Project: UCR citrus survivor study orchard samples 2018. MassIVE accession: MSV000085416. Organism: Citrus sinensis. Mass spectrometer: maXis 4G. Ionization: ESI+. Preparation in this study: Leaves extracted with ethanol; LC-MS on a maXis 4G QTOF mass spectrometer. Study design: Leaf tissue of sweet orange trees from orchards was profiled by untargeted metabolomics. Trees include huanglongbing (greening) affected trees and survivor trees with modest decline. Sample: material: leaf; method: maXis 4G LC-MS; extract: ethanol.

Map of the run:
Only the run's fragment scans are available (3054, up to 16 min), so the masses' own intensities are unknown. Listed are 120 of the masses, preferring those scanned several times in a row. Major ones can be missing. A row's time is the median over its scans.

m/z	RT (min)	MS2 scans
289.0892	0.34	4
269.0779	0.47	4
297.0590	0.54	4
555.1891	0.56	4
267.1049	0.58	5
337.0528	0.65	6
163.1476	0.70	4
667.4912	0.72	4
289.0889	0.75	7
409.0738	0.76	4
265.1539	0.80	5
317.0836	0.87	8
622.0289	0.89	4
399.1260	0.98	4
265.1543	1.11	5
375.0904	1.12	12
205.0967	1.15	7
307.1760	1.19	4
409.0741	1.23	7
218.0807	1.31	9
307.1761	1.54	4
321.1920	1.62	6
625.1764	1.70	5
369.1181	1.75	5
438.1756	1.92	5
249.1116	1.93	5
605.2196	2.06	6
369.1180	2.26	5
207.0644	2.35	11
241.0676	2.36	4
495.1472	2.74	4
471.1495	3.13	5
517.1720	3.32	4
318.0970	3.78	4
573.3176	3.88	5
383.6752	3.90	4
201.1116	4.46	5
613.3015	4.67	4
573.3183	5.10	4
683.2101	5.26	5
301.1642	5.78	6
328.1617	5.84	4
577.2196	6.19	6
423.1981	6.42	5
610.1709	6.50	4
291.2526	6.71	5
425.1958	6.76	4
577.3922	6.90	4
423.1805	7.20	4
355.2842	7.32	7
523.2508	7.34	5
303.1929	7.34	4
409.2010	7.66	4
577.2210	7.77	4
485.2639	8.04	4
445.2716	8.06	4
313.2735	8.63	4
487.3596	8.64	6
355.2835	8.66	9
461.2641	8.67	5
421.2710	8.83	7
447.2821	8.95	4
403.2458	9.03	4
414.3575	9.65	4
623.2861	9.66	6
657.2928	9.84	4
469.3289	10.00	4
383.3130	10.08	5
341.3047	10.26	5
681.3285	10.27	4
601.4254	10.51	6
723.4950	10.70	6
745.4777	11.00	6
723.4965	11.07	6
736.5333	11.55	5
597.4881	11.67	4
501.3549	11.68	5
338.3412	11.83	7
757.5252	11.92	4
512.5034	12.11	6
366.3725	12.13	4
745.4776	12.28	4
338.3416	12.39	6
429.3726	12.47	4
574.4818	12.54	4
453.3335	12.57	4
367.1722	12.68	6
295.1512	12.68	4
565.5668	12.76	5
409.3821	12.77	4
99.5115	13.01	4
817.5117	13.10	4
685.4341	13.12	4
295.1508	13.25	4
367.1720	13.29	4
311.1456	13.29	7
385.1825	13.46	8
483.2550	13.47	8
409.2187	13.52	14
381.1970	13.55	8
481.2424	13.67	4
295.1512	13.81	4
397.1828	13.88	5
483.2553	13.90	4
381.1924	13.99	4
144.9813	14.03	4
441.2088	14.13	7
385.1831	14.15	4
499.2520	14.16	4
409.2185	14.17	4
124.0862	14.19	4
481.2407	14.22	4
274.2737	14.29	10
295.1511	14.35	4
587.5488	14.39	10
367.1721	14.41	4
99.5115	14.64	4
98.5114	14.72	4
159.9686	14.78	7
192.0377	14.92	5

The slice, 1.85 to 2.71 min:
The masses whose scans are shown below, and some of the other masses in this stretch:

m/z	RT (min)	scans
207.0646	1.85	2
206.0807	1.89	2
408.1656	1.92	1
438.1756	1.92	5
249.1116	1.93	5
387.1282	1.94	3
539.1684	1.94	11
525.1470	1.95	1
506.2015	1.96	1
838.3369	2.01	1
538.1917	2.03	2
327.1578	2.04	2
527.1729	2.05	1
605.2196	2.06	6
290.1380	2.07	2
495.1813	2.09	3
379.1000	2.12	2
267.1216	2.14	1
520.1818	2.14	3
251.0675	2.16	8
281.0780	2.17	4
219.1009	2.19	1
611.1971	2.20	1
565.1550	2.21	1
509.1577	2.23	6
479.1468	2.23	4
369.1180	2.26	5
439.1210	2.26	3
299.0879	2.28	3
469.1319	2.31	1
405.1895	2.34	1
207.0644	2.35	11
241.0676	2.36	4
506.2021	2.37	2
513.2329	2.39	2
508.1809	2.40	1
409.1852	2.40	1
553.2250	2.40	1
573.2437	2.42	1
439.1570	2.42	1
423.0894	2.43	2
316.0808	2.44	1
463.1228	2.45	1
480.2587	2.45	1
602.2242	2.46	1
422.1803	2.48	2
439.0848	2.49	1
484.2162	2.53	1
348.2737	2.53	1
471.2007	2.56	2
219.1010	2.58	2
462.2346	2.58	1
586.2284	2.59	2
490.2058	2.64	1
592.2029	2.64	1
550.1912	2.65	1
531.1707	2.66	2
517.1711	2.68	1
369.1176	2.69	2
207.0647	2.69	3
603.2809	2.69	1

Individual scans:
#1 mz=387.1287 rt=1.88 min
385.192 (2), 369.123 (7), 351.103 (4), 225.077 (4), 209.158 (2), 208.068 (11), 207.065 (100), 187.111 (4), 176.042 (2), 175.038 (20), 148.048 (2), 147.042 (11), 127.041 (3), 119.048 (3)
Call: Composition C17H23O10+; not identified further. Another ion of the same compound would help confirm this. Estimated probability 0.90.
Fragment ions: 147.042 C9H7O2+; 175.038 C10H7O3+; 187.111 C13H15O+; 207.065 C11H11O4+

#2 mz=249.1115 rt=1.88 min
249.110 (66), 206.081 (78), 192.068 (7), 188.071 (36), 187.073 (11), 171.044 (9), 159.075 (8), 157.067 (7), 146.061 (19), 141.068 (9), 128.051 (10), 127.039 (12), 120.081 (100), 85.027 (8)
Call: Fragments with one fitting formula: 127.039 C6H7O3+, 120.081 C8H10N+.

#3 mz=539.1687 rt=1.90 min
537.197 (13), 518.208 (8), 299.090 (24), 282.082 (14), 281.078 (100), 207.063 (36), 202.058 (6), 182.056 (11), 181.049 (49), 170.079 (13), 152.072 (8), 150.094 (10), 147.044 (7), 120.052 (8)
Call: Best ion formula, uncertain: C30H28NaO8+. This scan alone may not settle the call. Estimated probability 0.85.
Fragment ions: 147.044 C9H7O2+; 181.049 C9H9O4+; 281.078 C15H14NaO4+; 299.090 C17H15O5+

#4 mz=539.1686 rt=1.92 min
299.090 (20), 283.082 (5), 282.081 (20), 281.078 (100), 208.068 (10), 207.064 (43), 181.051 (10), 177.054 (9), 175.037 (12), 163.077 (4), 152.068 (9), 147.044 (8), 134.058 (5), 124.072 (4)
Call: Composition C30H28NaO8+; not identified further. This scan alone may not settle the call. Estimated probability 0.96.
Fragment ions: 147.044 C9H7O2+; 177.054 C10H9O3+; 207.064 C11H11O4+; 281.078 C15H14NaO4+; 299.090 C17H15O5+

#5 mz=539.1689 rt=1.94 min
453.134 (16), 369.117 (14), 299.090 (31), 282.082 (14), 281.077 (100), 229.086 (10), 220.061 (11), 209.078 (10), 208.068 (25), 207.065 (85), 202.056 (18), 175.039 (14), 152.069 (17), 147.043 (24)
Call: Best ion formula, uncertain: C30H28NaO8+. This scan alone may not settle the call. Estimated probability 0.82.
Fragment ions: 147.043 C9H7O2+; 207.065 C11H11O4+; 209.078 C9H14NaO4+; 281.077 C15H14NaO4+; 299.090 C17H15O5+

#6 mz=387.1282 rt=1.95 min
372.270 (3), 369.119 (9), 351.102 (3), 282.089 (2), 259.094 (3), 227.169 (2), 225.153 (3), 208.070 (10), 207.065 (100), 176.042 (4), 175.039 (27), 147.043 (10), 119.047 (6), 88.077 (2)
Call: Composition C17H23O10+; not identified further. Another ion of the same compound would help confirm this. Estimated probability 0.91.
Fragment ions: 147.043 C9H7O2+; 207.065 C11H11O4+

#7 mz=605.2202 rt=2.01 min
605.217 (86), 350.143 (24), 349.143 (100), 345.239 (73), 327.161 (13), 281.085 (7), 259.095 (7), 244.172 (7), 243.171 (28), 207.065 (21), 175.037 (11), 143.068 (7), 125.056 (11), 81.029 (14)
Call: Best ion formula, uncertain: C28H38NaO13+. This scan alone may not settle the call.

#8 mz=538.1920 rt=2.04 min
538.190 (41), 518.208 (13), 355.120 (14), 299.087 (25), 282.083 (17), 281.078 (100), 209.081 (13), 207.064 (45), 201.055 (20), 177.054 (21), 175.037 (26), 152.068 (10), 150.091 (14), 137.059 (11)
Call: Composition C25H32NO12+; not identified further. This scan alone may not settle the call.

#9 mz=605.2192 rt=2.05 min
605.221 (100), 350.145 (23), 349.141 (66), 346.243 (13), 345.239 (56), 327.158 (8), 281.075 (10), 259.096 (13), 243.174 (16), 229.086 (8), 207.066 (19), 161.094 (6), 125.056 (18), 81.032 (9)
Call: Best ion formula, uncertain: C28H38NaO13+. This scan alone may not settle the call.

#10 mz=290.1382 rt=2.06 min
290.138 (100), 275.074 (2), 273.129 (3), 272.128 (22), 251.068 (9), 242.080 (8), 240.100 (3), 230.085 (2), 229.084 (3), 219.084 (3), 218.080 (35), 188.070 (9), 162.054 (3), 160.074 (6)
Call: Likely formula C16H19NO4 ([M+H]+, ion C16H20NO4+). Estimated probability 0.89.
Fragment ions: 162.054 C9H8NO2+; 188.070 C11H10NO2+; 218.080 C12H12NO3+ (loss of C4H8O); 229.084 C14H13O3+ (loss of C2H7NO); 242.080 C14H12NO3+; 272.128 C16H18NO3+ (loss of H2O); 290.138 C16H20NO4+ (precursor)
Possible structures for C16H19NO4 [M+H]+ (probability): Balfourodine, COc1cccc2c(=O)c3c(n(C)c12)OC(C(C)(C)O)C3 (0.12); COc1cccc2c3c(c(=O)n(C)c12)CC(C(C)(C)O)O3 (0.12); COc1c2c(nc3c(OC)cccc13)OC(C)(C)C(O)C2 (0.07); COc1c2c(nc3c(OC)cccc13)OC(C(C)(C)O)C2 (0.04); not listed (0.65)

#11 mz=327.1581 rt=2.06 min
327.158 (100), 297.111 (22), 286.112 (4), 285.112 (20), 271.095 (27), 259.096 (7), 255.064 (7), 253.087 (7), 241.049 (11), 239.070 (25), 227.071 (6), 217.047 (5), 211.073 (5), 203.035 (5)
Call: Likely formula C20H22O4 ([M+H]+, ion C20H23O4+). Estimated probability 0.98.
Fragment ions: 239.070 C15H11O3+ (loss of C5H12O); 241.049 C14H9O4+ (loss of C6H14); 255.064 C15H11O4+ (loss of C5H12); 259.096 C15H15O4+ (loss of C5H8); 271.095 C16H15O4+ (loss of C4H8); 285.112 C17H17O4+ (loss of C3H6); 297.111 C18H17O4+ (loss of C2H6); 327.158 C20H23O4+ (precursor)
Possible structures for C20H22O4 [M+H]+ (probability): Dentatin, C=CC(C)(C)c1c2c(c(OC)c3ccc(=O)oc13)C=CC(C)(C)O2 (0.29); C=CC(C)(C)c1c(OC)c2c(c3ccc(=O)oc13)OC(C)(C)C=C2 (0.17); not listed (0.54)

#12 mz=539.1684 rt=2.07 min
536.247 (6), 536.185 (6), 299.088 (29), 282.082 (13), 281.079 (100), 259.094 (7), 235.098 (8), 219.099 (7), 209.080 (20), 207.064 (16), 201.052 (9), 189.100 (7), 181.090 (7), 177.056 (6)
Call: Composition C30H28NaO8+; not identified further. This scan alone may not settle the call.

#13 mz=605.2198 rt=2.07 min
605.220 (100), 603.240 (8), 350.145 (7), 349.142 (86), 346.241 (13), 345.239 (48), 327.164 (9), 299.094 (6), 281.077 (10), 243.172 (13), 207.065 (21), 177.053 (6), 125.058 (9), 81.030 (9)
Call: Best ion formula, uncertain: C28H38NaO13+. This scan alone may not settle the call. Estimated probability 0.85.
Fragment ions: 81.030 C3H6NaO+; 125.058 C5H10NaO2+; 177.053 C10H9O3+; 207.065 C11H11O4+; 243.172 C15H24NaO+; 281.077 C15H14NaO4+; 327.164 C13H27O9+; 345.239 C20H34NaO3+; 605.220 C28H38NaO13+ (precursor)

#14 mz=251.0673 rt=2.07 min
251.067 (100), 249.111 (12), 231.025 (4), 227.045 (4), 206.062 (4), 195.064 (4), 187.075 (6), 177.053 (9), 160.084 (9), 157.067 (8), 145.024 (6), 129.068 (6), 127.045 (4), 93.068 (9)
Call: Unassigned.

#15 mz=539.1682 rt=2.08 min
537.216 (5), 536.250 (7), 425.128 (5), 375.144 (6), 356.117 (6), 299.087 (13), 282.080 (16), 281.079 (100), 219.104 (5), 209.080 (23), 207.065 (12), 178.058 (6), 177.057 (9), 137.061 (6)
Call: Best ion formula, uncertain: C30H28NaO8+. This scan alone may not settle the call. Estimated probability 0.76.
Fragment ions: 207.065 C11H11O4+; 209.080 C11H13O4+; 281.079 C17H13O4+

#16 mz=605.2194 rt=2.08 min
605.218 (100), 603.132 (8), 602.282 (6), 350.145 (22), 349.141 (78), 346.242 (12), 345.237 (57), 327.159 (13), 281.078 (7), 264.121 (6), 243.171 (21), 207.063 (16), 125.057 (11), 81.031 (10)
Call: Best ion formula, uncertain: C28H38NaO13+. This scan alone may not settle the call.

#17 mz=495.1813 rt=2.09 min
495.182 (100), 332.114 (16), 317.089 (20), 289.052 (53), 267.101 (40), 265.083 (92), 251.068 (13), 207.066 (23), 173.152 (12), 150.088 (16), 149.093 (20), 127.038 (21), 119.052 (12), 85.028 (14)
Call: Likely formula C22H32O11 ([M+Na]+, ion C22H32NaO11+). This scan alone may not settle the call. Estimated probability 0.85.
Fragment ions: 85.028 C4H5O2+; 127.038 C6H7O3+; 149.093 C8H14NaO+; 173.152 C10H21O2+; 267.101 C17H15O3+; 289.052 C9H14NaO9+; 495.182 C22H32NaO11+ (precursor)

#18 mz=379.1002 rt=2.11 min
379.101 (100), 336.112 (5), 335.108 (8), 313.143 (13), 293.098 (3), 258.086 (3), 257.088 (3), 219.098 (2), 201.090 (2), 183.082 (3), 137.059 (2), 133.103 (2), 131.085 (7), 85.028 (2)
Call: Best ion formula, uncertain: C16H20NaO9+. This scan alone may not settle the call.

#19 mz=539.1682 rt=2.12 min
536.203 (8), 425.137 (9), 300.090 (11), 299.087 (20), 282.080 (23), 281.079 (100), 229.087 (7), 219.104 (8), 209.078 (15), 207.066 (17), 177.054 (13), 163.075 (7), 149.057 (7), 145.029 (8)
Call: Best ion formula, uncertain: C30H28NaO8+.

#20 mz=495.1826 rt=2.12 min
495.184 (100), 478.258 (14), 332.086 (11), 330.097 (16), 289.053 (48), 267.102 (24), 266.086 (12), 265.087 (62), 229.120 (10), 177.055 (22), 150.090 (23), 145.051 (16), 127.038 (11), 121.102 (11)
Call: Composition C22H32NaO11+; not identified further. This scan alone may not settle the call.

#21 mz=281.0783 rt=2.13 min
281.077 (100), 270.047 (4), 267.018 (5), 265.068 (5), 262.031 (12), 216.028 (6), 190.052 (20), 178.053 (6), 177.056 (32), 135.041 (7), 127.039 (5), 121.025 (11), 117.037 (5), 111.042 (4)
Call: Best ion formula, uncertain: C15H14NaO4+. This scan alone may not settle the call.

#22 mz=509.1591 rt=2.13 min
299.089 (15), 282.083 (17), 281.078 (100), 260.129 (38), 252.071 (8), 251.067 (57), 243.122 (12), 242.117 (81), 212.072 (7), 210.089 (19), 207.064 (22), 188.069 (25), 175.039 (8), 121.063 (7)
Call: Unassigned.

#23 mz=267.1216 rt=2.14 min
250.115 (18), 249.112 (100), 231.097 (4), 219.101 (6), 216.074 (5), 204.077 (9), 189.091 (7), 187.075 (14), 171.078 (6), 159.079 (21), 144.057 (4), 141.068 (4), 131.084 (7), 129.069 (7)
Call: Likely formula C14H18O5 ([M+H]+, ion C14H19O5+). Estimated probability 0.93.
Fragment ions: 129.069 C10H9+; 159.079 C11H11O+; 187.075 C12H11O2+; 189.091 C12H13O2+ (loss of C2H6O3); 219.101 C13H15O3+ (loss of CH4O2); 249.112 C14H17O4+ (loss of H2O)

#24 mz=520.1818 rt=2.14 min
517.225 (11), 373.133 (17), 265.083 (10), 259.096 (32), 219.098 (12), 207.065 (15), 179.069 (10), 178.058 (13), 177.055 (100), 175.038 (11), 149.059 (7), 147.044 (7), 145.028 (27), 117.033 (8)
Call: Best ion formula, uncertain: C25H30NO11+. This scan alone may not settle the call. Estimated probability 0.89.
Fragment ions: 117.033 C8H5O+; 145.028 C9H5O2+; 147.044 C9H7O2+; 149.059 C9H9O2+; 175.038 C10H7O3+; 177.055 C10H9O3+; 179.069 C10H11O3+; 207.065 C11H11O4+; 259.096 C15H15O4+

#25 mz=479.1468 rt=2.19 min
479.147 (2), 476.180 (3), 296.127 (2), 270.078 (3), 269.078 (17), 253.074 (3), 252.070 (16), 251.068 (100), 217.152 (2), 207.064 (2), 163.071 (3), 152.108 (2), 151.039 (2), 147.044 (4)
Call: Composition C28H24NaO6+; not identified further.

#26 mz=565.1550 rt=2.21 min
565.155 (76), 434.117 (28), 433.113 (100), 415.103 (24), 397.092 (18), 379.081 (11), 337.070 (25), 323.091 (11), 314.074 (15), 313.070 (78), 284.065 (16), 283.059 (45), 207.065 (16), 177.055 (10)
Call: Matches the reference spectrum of Isovitexin 2''-O-arabinoside. Formula C26H28O14, ion [M+H]+, structure O=c1cc(-c2ccc(O)cc2)oc2cc(O)c(C3OC(CO)C(O)C(O)C3OC3OCC(O)C(O)C3O)c(O)c12. Alternative with the same formula: O=c1c(-c2ccc(O)cc2)coc2c(C3OC(CO)C(O)C(OC4OCC(O)C(O)C4O)C3O)c(O)cc(O)c12.
Fragment ions: 283.059 C16H11O5+; 313.070 C17H13O6+; 323.091 C19H15O5+; 337.070 C19H13O6+; 565.155 C26H29O14+ (precursor)

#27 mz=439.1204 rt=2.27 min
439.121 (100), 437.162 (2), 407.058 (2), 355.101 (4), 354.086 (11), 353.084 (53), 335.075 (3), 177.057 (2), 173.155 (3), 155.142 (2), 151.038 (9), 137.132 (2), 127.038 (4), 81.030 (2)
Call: Likely formula C18H24O11 ([M+Na]+, ion C18H24NaO11+). Estimated probability 0.93.
Fragment ions: 127.038 C6H7O3+; 151.038 C8H7O3+; 335.075 C16H15O8+; 353.084 C14H18NaO9+ (loss of C4H6O2); 355.101 C16H19O9+ (loss of C2H5NaO2); 439.121 C18H24NaO11+ (precursor)
Possible structures for C18H24O11 [M+Na]+ (probability): COc1cc(C(=O)OCC2OC(OC(C)(C)C(=O)O)C(O)C(O)C2O)ccc1O (in silico) (0.22); not listed (0.78)

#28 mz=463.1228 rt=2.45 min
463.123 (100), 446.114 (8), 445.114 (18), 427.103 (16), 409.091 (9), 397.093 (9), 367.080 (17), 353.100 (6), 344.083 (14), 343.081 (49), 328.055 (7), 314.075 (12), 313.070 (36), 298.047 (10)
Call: Composition C22H23O11+; not identified further. Estimated probability 1.00.
Fragment ions: 298.047 C16H10O6+•; 313.070 C17H13O6+; 343.081 C18H15O7+; 353.100 C20H17O6+; 367.080 C20H15O7+; 409.091 C22H17O8+ (loss of 3 H2O); 463.123 C22H23O11+ (precursor)

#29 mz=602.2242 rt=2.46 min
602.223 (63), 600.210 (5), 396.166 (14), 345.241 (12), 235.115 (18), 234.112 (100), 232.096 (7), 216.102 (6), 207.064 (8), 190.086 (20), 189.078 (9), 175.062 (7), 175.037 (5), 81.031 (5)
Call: Best ion formula, uncertain: C30H36NO12+. Estimated probability 0.65.
Fragment ions: 190.086 C11H12NO2+; 207.064 C11H11O4+; 216.102 C13H14NO2+; 232.096 C13H14NO3+; 234.112 C13H16NO3+; 602.223 C30H36NO12+ (precursor)

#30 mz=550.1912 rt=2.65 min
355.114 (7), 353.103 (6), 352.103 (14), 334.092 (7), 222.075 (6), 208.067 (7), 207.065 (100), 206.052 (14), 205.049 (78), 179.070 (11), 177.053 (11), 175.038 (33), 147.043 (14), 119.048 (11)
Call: Composition C26H32NO12+; not identified further. Estimated probability 0.98.
Fragment ions: 119.048 C8H7O+; 147.043 C9H7O2+; 175.038 C10H7O3+; 179.070 C10H11O3+; 205.049 C11H9O4+; 207.065 C11H11O4+; 222.075 C11H12NO4+

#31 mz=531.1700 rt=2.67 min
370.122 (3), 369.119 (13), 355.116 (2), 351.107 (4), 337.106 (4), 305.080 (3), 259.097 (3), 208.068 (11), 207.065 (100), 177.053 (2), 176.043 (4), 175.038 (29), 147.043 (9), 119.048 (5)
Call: Composition C23H31O14+; not identified further. Estimated probability 1.00.
Fragment ions: 119.048 C8H7O+; 147.043 C9H7O2+; 175.038 C10H7O3+; 207.065 C11H11O4+; 351.107 C17H19O8+

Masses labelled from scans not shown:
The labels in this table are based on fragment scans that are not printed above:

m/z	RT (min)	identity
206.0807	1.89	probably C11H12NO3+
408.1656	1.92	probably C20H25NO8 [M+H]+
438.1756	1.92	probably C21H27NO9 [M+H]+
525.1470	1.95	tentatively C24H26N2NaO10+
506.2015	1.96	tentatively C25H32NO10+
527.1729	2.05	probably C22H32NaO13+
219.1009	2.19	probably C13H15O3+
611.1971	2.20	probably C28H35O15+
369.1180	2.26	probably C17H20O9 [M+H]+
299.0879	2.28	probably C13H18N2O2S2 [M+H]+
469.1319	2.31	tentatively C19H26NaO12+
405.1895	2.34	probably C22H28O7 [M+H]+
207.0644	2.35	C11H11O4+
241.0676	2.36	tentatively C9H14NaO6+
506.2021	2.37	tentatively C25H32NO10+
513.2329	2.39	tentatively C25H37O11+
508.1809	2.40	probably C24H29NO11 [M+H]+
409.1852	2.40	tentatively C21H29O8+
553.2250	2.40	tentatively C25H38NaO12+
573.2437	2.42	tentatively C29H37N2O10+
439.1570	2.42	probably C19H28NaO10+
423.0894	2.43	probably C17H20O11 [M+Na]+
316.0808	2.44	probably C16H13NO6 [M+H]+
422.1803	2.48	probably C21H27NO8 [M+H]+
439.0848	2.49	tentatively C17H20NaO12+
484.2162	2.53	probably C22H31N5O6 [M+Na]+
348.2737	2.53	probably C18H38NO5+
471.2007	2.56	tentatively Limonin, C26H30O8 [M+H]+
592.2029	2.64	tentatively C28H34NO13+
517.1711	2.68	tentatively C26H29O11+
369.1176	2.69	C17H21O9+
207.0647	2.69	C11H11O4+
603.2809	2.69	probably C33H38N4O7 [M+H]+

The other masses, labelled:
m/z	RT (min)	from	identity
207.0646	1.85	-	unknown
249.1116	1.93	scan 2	unknown
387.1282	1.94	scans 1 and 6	probably C17H23O10+
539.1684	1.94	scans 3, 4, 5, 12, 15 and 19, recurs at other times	tentatively C30H28NaO8+ (perhaps background, or a peak's tail)
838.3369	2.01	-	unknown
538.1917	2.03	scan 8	probably C25H32NO12+
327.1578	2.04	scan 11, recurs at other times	probably C20H22O4 [M+H]+ (perhaps background, or a peak's tail)
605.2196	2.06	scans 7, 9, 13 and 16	tentatively C28H38NaO13+
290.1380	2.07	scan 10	probably C16H19NO4 [M+H]+
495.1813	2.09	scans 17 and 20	probably C22H32O11 [M+Na]+
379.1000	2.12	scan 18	tentatively C16H20NaO9+
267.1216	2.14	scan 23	probably C14H18O5 [M+H]+
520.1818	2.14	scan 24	tentatively C25H30NO11+
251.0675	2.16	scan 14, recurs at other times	unknown (perhaps background, or a peak's tail)
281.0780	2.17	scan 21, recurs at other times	tentatively C15H14NaO4+ (perhaps background, or a peak's tail)
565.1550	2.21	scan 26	putatively Isovitexin 2''-O-arabinoside or an isomer, C26H28O14 [M+H]+
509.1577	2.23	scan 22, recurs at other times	unknown (perhaps background, or a peak's tail)
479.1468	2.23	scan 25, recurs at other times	probably C28H24NaO6+ (perhaps background, or a peak's tail)
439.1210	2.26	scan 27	probably C18H24O11 [M+Na]+
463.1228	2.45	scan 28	C22H23O11+
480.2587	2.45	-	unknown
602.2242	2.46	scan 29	tentatively C30H36NO12+
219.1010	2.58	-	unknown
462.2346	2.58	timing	probably [M+H]+ of the molecule that gives 484.2162 (C22H31N5O6)
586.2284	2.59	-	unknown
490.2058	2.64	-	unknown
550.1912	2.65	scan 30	C26H32NO12+
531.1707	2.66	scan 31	C23H31O14+

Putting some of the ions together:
- At 2.53 min, 2 masses probably come from one molecule, C22H31N5O6: 484.2162 [M+Na]+ and 462.2346 [M+H]+.